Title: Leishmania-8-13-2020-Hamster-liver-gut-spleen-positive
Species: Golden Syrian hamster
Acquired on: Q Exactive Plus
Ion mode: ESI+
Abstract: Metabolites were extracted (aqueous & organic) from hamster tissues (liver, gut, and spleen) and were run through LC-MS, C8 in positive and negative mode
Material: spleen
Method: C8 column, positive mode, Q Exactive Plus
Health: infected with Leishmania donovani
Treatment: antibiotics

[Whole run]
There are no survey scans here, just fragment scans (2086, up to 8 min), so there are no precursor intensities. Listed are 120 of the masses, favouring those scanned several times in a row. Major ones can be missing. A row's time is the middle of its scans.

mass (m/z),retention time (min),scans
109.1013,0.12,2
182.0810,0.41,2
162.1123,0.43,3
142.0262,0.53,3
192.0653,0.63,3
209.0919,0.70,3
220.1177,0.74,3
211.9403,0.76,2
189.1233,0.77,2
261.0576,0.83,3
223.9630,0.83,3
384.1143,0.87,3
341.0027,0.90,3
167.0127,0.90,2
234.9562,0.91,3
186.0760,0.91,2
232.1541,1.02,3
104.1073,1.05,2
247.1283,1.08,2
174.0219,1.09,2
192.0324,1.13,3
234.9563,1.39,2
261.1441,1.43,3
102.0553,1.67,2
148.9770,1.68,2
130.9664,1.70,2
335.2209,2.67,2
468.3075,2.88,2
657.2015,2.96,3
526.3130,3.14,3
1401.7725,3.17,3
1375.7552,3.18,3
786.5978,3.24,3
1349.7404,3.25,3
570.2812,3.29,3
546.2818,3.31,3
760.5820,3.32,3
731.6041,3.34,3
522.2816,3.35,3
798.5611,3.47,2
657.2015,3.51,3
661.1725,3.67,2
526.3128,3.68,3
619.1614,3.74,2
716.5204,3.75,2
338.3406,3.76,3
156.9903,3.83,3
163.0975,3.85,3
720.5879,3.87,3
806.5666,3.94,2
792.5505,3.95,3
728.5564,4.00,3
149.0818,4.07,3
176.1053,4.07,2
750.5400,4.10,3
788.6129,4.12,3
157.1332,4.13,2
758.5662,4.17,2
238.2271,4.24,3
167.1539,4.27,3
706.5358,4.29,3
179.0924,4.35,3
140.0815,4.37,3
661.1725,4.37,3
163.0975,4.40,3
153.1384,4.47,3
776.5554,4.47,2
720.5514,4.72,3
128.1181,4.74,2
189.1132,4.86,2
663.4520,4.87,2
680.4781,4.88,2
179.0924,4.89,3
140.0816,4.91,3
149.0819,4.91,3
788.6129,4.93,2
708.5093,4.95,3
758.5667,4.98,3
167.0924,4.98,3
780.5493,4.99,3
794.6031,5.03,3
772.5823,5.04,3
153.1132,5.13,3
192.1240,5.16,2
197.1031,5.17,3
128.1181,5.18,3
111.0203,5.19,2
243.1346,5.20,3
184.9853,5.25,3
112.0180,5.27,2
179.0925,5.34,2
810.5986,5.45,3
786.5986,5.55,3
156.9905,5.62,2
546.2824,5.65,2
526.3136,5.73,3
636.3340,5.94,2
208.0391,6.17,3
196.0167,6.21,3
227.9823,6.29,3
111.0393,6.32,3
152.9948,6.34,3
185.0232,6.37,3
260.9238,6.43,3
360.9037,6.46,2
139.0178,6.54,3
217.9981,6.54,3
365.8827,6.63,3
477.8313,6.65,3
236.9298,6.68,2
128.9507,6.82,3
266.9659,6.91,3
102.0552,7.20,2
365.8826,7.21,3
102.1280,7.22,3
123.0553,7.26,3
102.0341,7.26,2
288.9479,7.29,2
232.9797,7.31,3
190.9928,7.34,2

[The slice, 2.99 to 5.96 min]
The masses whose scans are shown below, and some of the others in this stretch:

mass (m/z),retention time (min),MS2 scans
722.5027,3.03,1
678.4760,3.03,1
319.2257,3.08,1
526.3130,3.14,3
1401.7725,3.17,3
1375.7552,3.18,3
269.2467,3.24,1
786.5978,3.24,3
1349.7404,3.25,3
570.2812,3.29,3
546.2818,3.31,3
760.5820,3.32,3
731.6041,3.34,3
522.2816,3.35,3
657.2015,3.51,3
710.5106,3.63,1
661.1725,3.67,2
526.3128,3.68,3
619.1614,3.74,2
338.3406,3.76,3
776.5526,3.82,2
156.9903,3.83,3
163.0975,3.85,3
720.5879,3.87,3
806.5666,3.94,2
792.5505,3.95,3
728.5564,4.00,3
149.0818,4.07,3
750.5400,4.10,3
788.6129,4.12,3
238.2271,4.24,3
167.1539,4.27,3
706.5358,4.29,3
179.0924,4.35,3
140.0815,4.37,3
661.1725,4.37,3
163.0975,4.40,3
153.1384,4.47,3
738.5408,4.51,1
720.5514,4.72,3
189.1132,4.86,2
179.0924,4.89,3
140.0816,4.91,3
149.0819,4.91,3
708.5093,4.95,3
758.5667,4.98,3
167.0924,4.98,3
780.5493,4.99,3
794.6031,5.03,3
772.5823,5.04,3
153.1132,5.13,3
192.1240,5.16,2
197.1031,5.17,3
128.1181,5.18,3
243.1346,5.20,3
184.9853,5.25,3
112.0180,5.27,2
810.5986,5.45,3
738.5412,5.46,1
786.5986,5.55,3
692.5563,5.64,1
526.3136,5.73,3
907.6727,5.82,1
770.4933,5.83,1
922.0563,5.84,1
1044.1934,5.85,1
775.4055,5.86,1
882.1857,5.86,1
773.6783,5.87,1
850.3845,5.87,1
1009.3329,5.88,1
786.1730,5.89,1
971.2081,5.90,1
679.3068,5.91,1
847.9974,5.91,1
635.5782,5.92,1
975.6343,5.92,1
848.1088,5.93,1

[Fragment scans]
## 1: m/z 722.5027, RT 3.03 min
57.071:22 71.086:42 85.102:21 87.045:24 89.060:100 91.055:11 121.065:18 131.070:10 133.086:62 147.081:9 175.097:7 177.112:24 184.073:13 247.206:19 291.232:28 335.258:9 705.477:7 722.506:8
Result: The ion is C37H72NO12+. Likely class: Phenol ethers.
Peaks: 722.506 C37H72NO12+ (precursor) | 705.477 C37H69O12+ (loss of NH3) | 335.258 C21H35O3+ | 291.232 C19H31O2+ | 247.206 C17H27O+ | 177.112 C8H17O4+ | 175.097 C8H15O4+ | 147.081 C10H11O+ | 133.086 C6H13O3+ | 131.070 C6H11O3+ | 121.065 C8H9O+ | 91.055 C7H7+ | 89.060 C4H9O2+ | 87.045 C4H7O2+ | 85.102 C6H13+ | 71.086 C5H11+ | 57.071 C4H9+

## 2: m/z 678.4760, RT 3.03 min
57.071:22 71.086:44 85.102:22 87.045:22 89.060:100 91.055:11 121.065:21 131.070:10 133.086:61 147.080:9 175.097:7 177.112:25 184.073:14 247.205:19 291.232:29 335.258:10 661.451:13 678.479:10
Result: The ion is C35H68NO11+. Likely class: Phenol ethers.
Peaks: 678.479 C35H68NO11+ (precursor) | 661.451 C35H65O11+ (loss of NH3) | 335.258 C21H35O3+ | 291.232 C19H31O2+ | 247.205 C17H27O+ | 177.112 C8H17O4+ | 175.097 C8H15O4+ | 147.080 C10H11O+ | 133.086 C6H13O3+ | 131.070 C6H11O3+ | 121.065 C8H9O+ | 91.055 C7H7+ | 89.060 C4H9O2+ | 87.045 C4H7O2+ | 85.102 C6H13+ | 71.086 C5H11+ | 57.071 C4H9+

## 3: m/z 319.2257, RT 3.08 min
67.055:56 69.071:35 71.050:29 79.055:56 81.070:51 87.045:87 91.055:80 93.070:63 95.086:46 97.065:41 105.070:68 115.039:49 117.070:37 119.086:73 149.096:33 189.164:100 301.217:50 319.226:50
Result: The ion is C20H31O3+.
Peaks: 319.226 C20H31O3+ (precursor) | 301.217 C20H29O2+ (loss of H2O) | 189.164 C14H21+ | 149.096 C10H13O+ | 119.086 C9H11+ | 117.070 C9H9+ | 115.039 C5H7O3+ | 105.070 C8H9+ | 97.065 C6H9O+ | 95.086 C7H11+ | 93.070 C7H9+ | 91.055 C7H7+ | 87.045 C4H7O2+ | 81.070 C6H9+ | 79.055 C6H7+ | 71.050 C4H7O+ | 69.071 C5H9+ | 67.055 C5H7+

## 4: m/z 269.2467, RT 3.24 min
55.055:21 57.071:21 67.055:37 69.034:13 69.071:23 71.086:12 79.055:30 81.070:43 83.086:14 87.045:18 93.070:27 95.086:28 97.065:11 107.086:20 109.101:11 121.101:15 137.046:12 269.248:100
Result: The ion is C17H33O2+.
Peaks: 269.248 C17H33O2+ (precursor) | 121.101 C9H13+ | 109.101 C8H13+ | 107.086 C8H11+ | 97.065 C6H9O+ | 95.086 C7H11+ | 93.070 C7H9+ | 87.045 C4H7O2+ | 83.086 C6H11+ | 81.070 C6H9+ | 79.055 C6H7+ | 71.086 C5H11+ | 69.071 C5H9+ | 69.034 C4H5O+ | 67.055 C5H7+ | 57.071 C4H9+ | 55.055 C4H7+

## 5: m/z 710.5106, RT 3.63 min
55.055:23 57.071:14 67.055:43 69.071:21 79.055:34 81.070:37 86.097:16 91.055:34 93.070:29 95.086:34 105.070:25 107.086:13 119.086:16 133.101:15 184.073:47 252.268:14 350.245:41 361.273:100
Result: The ion is C40H73NO7P+.
Peaks: 361.273 C23H37O3+ | 350.245 C17H37NO4P+ | 252.268 C17H34N+ | 184.073 C5H15NO4P+ | 133.101 C10H13+ | 119.086 C9H11+ | 107.086 C8H11+ | 105.070 C8H9+ | 95.086 C7H11+ | 93.070 C7H9+ | 91.055 C7H7+ | 86.097 C5H12N+ | 81.070 C6H9+ | 79.055 C6H7+ | 69.071 C5H9+ | 67.055 C5H7+ | 57.071 C4H9+ | 55.055 C4H7+

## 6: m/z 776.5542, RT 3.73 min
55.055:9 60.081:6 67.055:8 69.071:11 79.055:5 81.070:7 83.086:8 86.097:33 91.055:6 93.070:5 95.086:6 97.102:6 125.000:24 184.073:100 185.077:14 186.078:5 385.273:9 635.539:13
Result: The ion is C45H79NO7P+.
Peaks: 184.073 C5H15NO4P+ | 125.000 C2H6O4P+ | 97.102 C7H13+ | 95.086 C7H11+ | 93.070 C7H9+ | 91.055 C7H7+ | 86.097 C5H12N+ | 83.086 C6H11+ | 81.070 C6H9+ | 79.055 C6H7+ | 69.071 C5H9+ | 67.055 C5H7+ | 60.081 C3H10N+ | 55.055 C4H7+

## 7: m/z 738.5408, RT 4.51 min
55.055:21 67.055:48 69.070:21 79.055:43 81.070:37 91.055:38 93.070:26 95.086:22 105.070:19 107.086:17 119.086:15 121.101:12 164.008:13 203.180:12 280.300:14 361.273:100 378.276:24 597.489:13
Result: The ion is C42H77NO7P+. Likely class: Glycerophospholipids.
Peaks: 378.276 C19H41NO4P+ | 361.273 C23H37O3+ | 280.300 C19H38N+ | 203.180 C15H23+ | 121.101 C9H13+ | 119.086 C9H11+ | 107.086 C8H11+ | 105.070 C8H9+ | 95.086 C7H11+ | 93.070 C7H9+ | 91.055 C7H7+ | 81.070 C6H9+ | 79.055 C6H7+ | 69.070 C5H9+ | 67.055 C5H7+ | 55.055 C4H7+

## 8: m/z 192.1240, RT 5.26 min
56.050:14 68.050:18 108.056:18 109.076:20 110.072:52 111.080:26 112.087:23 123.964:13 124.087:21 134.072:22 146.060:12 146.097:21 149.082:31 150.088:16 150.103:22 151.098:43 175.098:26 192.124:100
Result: The ion is C9H14N5+.
Peaks: 192.124 C9H14N5+ (precursor) | 175.098 C9H11N4+ (loss of NH3) | 151.098 C7H11N4+ (loss of C2H3N) | 150.103 C8H12N3+ (loss of CH2N2) | 149.082 C7H9N4+ (loss of C2H5N) | 146.060 C7H6N4+• | 134.072 C7H8N3+ (loss of C2H6N2) | 124.087 C6H10N3+ (loss of C3H4N2) | 112.087 C5H10N3+ (loss of C4H4N2) | 110.072 C5H8N3+ (loss of C4H6N2) | 109.076 C6H9N2+ (loss of C3H5N3) | 108.056 C5H6N3+ (loss of C4H8N2) | 68.050 C4H6N+ | 56.050 C3H6N+

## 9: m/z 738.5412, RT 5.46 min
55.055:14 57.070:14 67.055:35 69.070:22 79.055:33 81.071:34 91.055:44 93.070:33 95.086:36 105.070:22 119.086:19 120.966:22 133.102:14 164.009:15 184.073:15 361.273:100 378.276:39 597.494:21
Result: The ion is C42H77NO7P+. Likely class: Glycerophospholipids.
Peaks: 378.276 C19H41NO4P+ | 361.273 C23H37O3+ | 184.073 C5H15NO4P+ | 133.102 C10H13+ | 119.086 C9H11+ | 105.070 C8H9+ | 95.086 C7H11+ | 93.070 C7H9+ | 91.055 C7H7+ | 81.071 C6H9+ | 79.055 C6H7+ | 69.070 C5H9+ | 67.055 C5H7+ | 57.070 C4H9+ | 55.055 C4H7+

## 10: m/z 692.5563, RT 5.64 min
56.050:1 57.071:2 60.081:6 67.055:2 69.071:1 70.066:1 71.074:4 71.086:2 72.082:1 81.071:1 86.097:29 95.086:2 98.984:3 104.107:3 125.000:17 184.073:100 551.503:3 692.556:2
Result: [M+H]+ of PC O-30:0, C38H78NO7P (rule-based lipid annotation).
Peaks: 692.556 C38H79NO7P+ (precursor) | 184.073 C5H15NO4P+ | 125.000 C2H6O4P+ | 86.097 C5H12N+ | 60.081 C3H10N+

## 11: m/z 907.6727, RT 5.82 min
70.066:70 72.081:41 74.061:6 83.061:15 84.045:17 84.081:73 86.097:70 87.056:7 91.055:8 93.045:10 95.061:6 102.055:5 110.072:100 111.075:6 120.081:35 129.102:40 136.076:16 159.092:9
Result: Low-mass fragments fit 159.092 C10H11N2+, 120.081 C8H10N+, 110.072 C5H8N3+, 102.055 C4H8NO2+, 95.061 C5H7N2+, 93.045 C5H5N2+, 91.055 C7H7+, 87.056 C3H7N2O+, 86.097 C5H12N+, 84.081 C5H10N+, 84.045 C4H6NO+, 83.061 C4H7N2+, 74.061 C3H8NO+, 72.081 C4H10N+, 70.066 C4H8N+. Possible markers: 120.081 (phenylalanine immonium), 110.072 (histidine immonium), 86.097 (leucine or isoleucine immonium).

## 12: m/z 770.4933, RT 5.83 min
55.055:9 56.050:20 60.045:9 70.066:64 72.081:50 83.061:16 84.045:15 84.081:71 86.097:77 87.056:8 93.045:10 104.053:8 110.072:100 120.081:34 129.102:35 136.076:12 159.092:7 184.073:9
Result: Low-mass fragments fit 159.092 C10H11N2+, 120.081 C8H10N+, 110.072 C5H8N3+, 93.045 C5H5N2+, 87.056 C3H7N2O+, 86.097 C5H12N+, 84.081 C5H10N+, 84.045 C4H6NO+, 83.061 C4H7N2+, 72.081 C4H10N+, 70.066 C4H8N+, 60.045 C2H6NO+, 56.050 C3H6N+, 55.055 C4H7+. Possible markers: 120.081 (phenylalanine immonium), 110.072 (histidine immonium), 84.081 (lysine or pipecolate immonium).

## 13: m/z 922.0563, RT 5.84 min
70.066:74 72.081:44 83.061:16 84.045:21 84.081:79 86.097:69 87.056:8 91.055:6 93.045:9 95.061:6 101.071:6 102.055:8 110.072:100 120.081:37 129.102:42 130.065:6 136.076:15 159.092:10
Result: Low-mass fragments fit 159.092 C10H11N2+, 130.065 C9H8N+, 120.081 C8H10N+, 110.072 C5H8N3+, 102.055 C4H8NO2+, 101.071 C4H9N2O+, 95.061 C5H7N2+, 93.045 C5H5N2+, 91.055 C7H7+, 87.056 C3H7N2O+, 86.097 C5H12N+, 84.081 C5H10N+, 84.045 C4H6NO+, 83.061 C4H7N2+, 72.081 C4H10N+, 70.066 C4H8N+. Possible markers: 120.081 (phenylalanine immonium), 110.072 (histidine immonium), 84.081 (lysine or pipecolate immonium).

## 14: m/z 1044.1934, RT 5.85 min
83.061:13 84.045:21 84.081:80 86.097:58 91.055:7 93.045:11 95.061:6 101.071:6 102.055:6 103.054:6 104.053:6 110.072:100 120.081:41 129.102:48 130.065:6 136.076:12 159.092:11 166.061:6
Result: Low-mass fragments fit 159.092 C10H11N2+, 130.065 C9H8N+, 120.081 C8H10N+, 110.072 C5H8N3+, 103.054 C8H7+, 102.055 C4H8NO2+, 101.071 C4H9N2O+, 95.061 C5H7N2+, 93.045 C5H5N2+, 91.055 C7H7+, 86.097 C5H12N+, 84.081 C5H10N+, 84.045 C4H6NO+, 83.061 C4H7N2+. Possible markers: 120.081 (phenylalanine immonium), 110.072 (histidine immonium), 84.081 (lysine or pipecolate immonium).

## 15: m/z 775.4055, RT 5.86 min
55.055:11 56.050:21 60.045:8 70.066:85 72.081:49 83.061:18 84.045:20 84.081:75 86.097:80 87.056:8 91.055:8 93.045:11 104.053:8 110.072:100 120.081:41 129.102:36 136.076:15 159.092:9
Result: Low-mass fragments fit 159.092 C10H11N2+, 120.081 C8H10N+, 110.072 C5H8N3+, 93.045 C5H5N2+, 91.055 C7H7+, 87.056 C3H7N2O+, 86.097 C5H12N+, 84.081 C5H10N+, 84.045 C4H6NO+, 83.061 C4H7N2+, 72.081 C4H10N+, 70.066 C4H8N+, 60.045 C2H6NO+, 56.050 C3H6N+, 55.055 C4H7+. Possible markers: 120.081 (phenylalanine immonium), 110.072 (histidine immonium), 84.081 (lysine or pipecolate immonium).

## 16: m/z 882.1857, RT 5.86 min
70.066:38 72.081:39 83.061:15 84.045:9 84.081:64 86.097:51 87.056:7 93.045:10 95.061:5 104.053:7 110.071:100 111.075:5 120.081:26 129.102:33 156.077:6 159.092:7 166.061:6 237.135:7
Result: Low-mass fragments fit 159.092 C10H11N2+, 156.077 C6H10N3O2+, 120.081 C8H10N+, 110.071 C5H8N3+, 93.045 C5H5N2+, 87.056 C3H7N2O+, 86.097 C5H12N+, 84.081 C5H10N+, 84.045 C4H6NO+, 83.061 C4H7N2+, 72.081 C4H10N+, 70.066 C4H8N+. Possible markers: 120.081 (phenylalanine immonium), 110.071 (histidine immonium), 86.097 (leucine or isoleucine immonium).

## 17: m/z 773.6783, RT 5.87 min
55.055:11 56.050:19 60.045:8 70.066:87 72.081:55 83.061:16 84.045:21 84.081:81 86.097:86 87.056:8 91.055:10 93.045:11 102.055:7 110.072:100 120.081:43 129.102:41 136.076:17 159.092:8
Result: Low-mass fragments fit 159.092 C10H11N2+, 120.081 C8H10N+, 110.072 C5H8N3+, 102.055 C4H8NO2+, 93.045 C5H5N2+, 91.055 C7H7+, 87.056 C3H7N2O+, 86.097 C5H12N+, 84.081 C5H10N+, 84.045 C4H6NO+, 83.061 C4H7N2+, 72.081 C4H10N+, 70.066 C4H8N+, 60.045 C2H6NO+, 56.050 C3H6N+, 55.055 C4H7+. Possible markers: 120.081 (phenylalanine immonium), 110.072 (histidine immonium), 84.081 (lysine or pipecolate immonium).

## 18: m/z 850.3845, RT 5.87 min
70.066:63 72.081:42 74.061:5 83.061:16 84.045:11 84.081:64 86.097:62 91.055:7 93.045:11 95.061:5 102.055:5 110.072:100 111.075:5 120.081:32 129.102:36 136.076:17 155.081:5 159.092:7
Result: Low-mass fragments fit 159.092 C10H11N2+, 120.081 C8H10N+, 110.072 C5H8N3+, 102.055 C4H8NO2+, 95.061 C5H7N2+, 93.045 C5H5N2+, 91.055 C7H7+, 86.097 C5H12N+, 84.081 C5H10N+, 84.045 C4H6NO+, 83.061 C4H7N2+, 74.061 C3H8NO+, 72.081 C4H10N+, 70.066 C4H8N+. Possible markers: 120.081 (phenylalanine immonium), 110.072 (histidine immonium), 86.097 (leucine or isoleucine immonium).

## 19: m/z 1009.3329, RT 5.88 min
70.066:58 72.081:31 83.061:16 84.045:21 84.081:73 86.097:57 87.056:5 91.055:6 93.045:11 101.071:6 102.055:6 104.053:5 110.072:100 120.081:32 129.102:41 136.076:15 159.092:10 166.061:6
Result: Low-mass fragments fit 159.092 C10H11N2+, 120.081 C8H10N+, 110.072 C5H8N3+, 102.055 C4H8NO2+, 101.071 C4H9N2O+, 93.045 C5H5N2+, 91.055 C7H7+, 87.056 C3H7N2O+, 86.097 C5H12N+, 84.081 C5H10N+, 84.045 C4H6NO+, 83.061 C4H7N2+, 72.081 C4H10N+, 70.066 C4H8N+. Possible markers: 120.081 (phenylalanine immonium), 110.072 (histidine immonium), 86.097 (leucine or isoleucine immonium).

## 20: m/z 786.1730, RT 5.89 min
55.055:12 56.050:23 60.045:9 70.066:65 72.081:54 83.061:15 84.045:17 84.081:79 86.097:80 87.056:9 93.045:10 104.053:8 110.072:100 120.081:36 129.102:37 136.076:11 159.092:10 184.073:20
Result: Low-mass fragments fit 159.092 C10H11N2+, 120.081 C8H10N+, 110.072 C5H8N3+, 93.045 C5H5N2+, 87.056 C3H7N2O+, 86.097 C5H12N+, 84.081 C5H10N+, 84.045 C4H6NO+, 83.061 C4H7N2+, 72.081 C4H10N+, 70.066 C4H8N+, 60.045 C2H6NO+, 56.050 C3H6N+, 55.055 C4H7+. Possible markers: 120.081 (phenylalanine immonium), 110.072 (histidine immonium), 84.081 (lysine or pipecolate immonium).

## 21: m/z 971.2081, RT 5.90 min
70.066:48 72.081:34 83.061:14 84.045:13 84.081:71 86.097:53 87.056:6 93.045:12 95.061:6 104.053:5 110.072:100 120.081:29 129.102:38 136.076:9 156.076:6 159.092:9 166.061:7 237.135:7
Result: Low-mass fragments fit 159.092 C10H11N2+, 156.076 C6H10N3O2+, 120.081 C8H10N+, 110.072 C5H8N3+, 95.061 C5H7N2+, 93.045 C5H5N2+, 87.056 C3H7N2O+, 86.097 C5H12N+, 84.081 C5H10N+, 84.045 C4H6NO+, 83.061 C4H7N2+, 72.081 C4H10N+, 70.066 C4H8N+. Possible markers: 120.081 (phenylalanine immonium), 110.072 (histidine immonium), 86.097 (leucine or isoleucine immonium).

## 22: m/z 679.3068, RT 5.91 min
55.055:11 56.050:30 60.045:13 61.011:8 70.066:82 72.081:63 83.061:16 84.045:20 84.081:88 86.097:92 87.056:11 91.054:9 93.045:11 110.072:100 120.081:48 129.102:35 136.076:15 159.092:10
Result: Low-mass fragments fit 159.092 C10H11N2+, 120.081 C8H10N+, 110.072 C5H8N3+, 93.045 C5H5N2+, 91.054 C7H7+, 87.056 C3H7N2O+, 86.097 C5H12N+, 84.081 C5H10N+, 84.045 C4H6NO+, 83.061 C4H7N2+, 72.081 C4H10N+, 70.066 C4H8N+, 60.045 C2H6NO+, 56.050 C3H6N+, 55.055 C4H7+. Possible markers: 120.081 (phenylalanine immonium), 110.072 (histidine immonium), 86.097 (leucine or isoleucine immonium).

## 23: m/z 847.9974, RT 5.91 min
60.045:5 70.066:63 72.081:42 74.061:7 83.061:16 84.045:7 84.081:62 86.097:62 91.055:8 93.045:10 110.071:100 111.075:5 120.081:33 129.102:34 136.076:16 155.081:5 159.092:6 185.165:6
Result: Low-mass fragments fit 159.092 C10H11N2+, 120.081 C8H10N+, 110.071 C5H8N3+, 93.045 C5H5N2+, 91.055 C7H7+, 86.097 C5H12N+, 84.081 C5H10N+, 84.045 C4H6NO+, 83.061 C4H7N2+, 74.061 C3H8NO+, 72.081 C4H10N+, 70.066 C4H8N+, 60.045 C2H6NO+. Possible markers: 120.081 (phenylalanine immonium), 110.071 (histidine immonium), 86.097 (leucine or isoleucine immonium).

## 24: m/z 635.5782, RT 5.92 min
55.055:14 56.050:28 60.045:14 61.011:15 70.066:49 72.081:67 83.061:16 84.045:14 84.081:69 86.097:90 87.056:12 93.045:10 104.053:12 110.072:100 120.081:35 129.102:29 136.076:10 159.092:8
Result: Low-mass fragments fit 159.092 C10H11N2+, 120.081 C8H10N+, 110.072 C5H8N3+, 93.045 C5H5N2+, 87.056 C3H7N2O+, 86.097 C5H12N+, 84.081 C5H10N+, 84.045 C4H6NO+, 83.061 C4H7N2+, 72.081 C4H10N+, 70.066 C4H8N+, 60.045 C2H6NO+, 56.050 C3H6N+, 55.055 C4H7+. Possible markers: 120.081 (phenylalanine immonium), 110.072 (histidine immonium), 86.097 (leucine or isoleucine immonium).

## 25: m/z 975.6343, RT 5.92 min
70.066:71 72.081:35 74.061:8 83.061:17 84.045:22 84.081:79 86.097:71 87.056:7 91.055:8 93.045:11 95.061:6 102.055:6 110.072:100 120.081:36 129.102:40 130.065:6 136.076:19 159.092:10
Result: Low-mass fragments fit 159.092 C10H11N2+, 130.065 C9H8N+, 120.081 C8H10N+, 110.072 C5H8N3+, 102.055 C4H8NO2+, 95.061 C5H7N2+, 93.045 C5H5N2+, 91.055 C7H7+, 87.056 C3H7N2O+, 86.097 C5H12N+, 84.081 C5H10N+, 84.045 C4H6NO+, 83.061 C4H7N2+, 74.061 C3H8NO+, 72.081 C4H10N+, 70.066 C4H8N+. Possible markers: 120.081 (phenylalanine immonium), 110.072 (histidine immonium), 84.081 (lysine or pipecolate immonium).

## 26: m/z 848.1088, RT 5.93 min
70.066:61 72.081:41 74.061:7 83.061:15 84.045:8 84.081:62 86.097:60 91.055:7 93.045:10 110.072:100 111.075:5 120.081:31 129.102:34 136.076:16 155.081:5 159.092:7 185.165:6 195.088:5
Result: Low-mass fragments fit 159.092 C10H11N2+, 120.081 C8H10N+, 110.072 C5H8N3+, 93.045 C5H5N2+, 91.055 C7H7+, 86.097 C5H12N+, 84.081 C5H10N+, 84.045 C4H6NO+, 83.061 C4H7N2+, 74.061 C3H8NO+, 72.081 C4H10N+, 70.066 C4H8N+. Possible markers: 120.081 (phenylalanine immonium), 110.072 (histidine immonium), 86.097 (leucine or isoleucine immonium).

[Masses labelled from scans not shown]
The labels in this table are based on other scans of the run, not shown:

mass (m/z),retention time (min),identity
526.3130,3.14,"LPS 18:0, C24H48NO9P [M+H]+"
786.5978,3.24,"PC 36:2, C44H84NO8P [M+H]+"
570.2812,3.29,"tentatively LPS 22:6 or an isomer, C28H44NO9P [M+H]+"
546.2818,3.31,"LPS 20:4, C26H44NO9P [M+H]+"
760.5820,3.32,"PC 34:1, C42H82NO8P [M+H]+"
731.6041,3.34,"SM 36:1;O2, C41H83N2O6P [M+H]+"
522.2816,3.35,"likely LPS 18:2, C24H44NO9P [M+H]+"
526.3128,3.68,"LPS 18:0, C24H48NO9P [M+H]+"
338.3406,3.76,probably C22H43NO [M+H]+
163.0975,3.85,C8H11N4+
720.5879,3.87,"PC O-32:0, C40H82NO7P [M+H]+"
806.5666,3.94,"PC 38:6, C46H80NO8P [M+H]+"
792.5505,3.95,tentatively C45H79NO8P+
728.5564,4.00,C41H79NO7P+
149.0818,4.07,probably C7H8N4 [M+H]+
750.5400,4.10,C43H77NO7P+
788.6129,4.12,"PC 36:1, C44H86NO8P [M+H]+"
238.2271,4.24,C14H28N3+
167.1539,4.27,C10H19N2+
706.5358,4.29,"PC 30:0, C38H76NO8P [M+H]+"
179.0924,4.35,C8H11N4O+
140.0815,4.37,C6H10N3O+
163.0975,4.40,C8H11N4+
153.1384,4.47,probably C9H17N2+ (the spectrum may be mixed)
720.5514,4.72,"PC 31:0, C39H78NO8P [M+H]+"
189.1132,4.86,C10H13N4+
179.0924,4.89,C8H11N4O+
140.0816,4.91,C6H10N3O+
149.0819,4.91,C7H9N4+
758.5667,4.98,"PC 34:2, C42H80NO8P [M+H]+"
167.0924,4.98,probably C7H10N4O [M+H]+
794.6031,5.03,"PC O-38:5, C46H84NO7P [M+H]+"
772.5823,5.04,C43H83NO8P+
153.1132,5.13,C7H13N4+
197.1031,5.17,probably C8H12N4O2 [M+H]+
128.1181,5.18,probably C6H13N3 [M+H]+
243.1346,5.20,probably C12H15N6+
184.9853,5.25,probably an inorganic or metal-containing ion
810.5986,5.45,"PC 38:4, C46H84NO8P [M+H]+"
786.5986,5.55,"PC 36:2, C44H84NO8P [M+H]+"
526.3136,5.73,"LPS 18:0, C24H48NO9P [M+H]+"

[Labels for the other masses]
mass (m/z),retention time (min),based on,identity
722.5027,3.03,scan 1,"C37H72NO12+, in a PEG-type series, so probably a contaminant"
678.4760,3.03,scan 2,"C35H68NO11+, in a PEG-type series, so probably a contaminant"
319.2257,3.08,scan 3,C20H31O3+
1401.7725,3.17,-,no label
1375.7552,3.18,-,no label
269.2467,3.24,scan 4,C17H33O2+
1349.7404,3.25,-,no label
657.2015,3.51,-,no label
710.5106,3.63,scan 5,C40H73NO7P+
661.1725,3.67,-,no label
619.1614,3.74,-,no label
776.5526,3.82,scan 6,C45H79NO7P+
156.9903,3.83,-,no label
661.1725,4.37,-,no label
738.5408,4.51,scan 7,C42H77NO7P+
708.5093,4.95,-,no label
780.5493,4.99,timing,probably [M+Na]+ of the molecule that gives 758.5667 (PC 34:2)
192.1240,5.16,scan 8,C9H14N5+
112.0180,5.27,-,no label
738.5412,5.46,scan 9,C42H77NO7P+
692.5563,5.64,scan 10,"PC O-30:0, C38H78NO7P [M+H]+"
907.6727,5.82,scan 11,no label
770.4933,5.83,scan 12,no label
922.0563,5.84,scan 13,no label
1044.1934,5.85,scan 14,no label
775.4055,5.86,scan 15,no label
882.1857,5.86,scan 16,no label
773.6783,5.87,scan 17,no label
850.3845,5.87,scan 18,no label
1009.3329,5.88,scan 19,no label
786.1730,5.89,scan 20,no label
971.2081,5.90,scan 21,no label
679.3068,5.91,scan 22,no label
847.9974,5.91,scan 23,no label
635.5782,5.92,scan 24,no label
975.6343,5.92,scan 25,no label
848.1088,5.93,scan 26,no label

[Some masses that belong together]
- At 4.98 min, 2 masses probably come from one molecule, PC 34:2 (C42H80NO8P): 758.5667 [M+H]+ and 780.5493 [M+Na]+.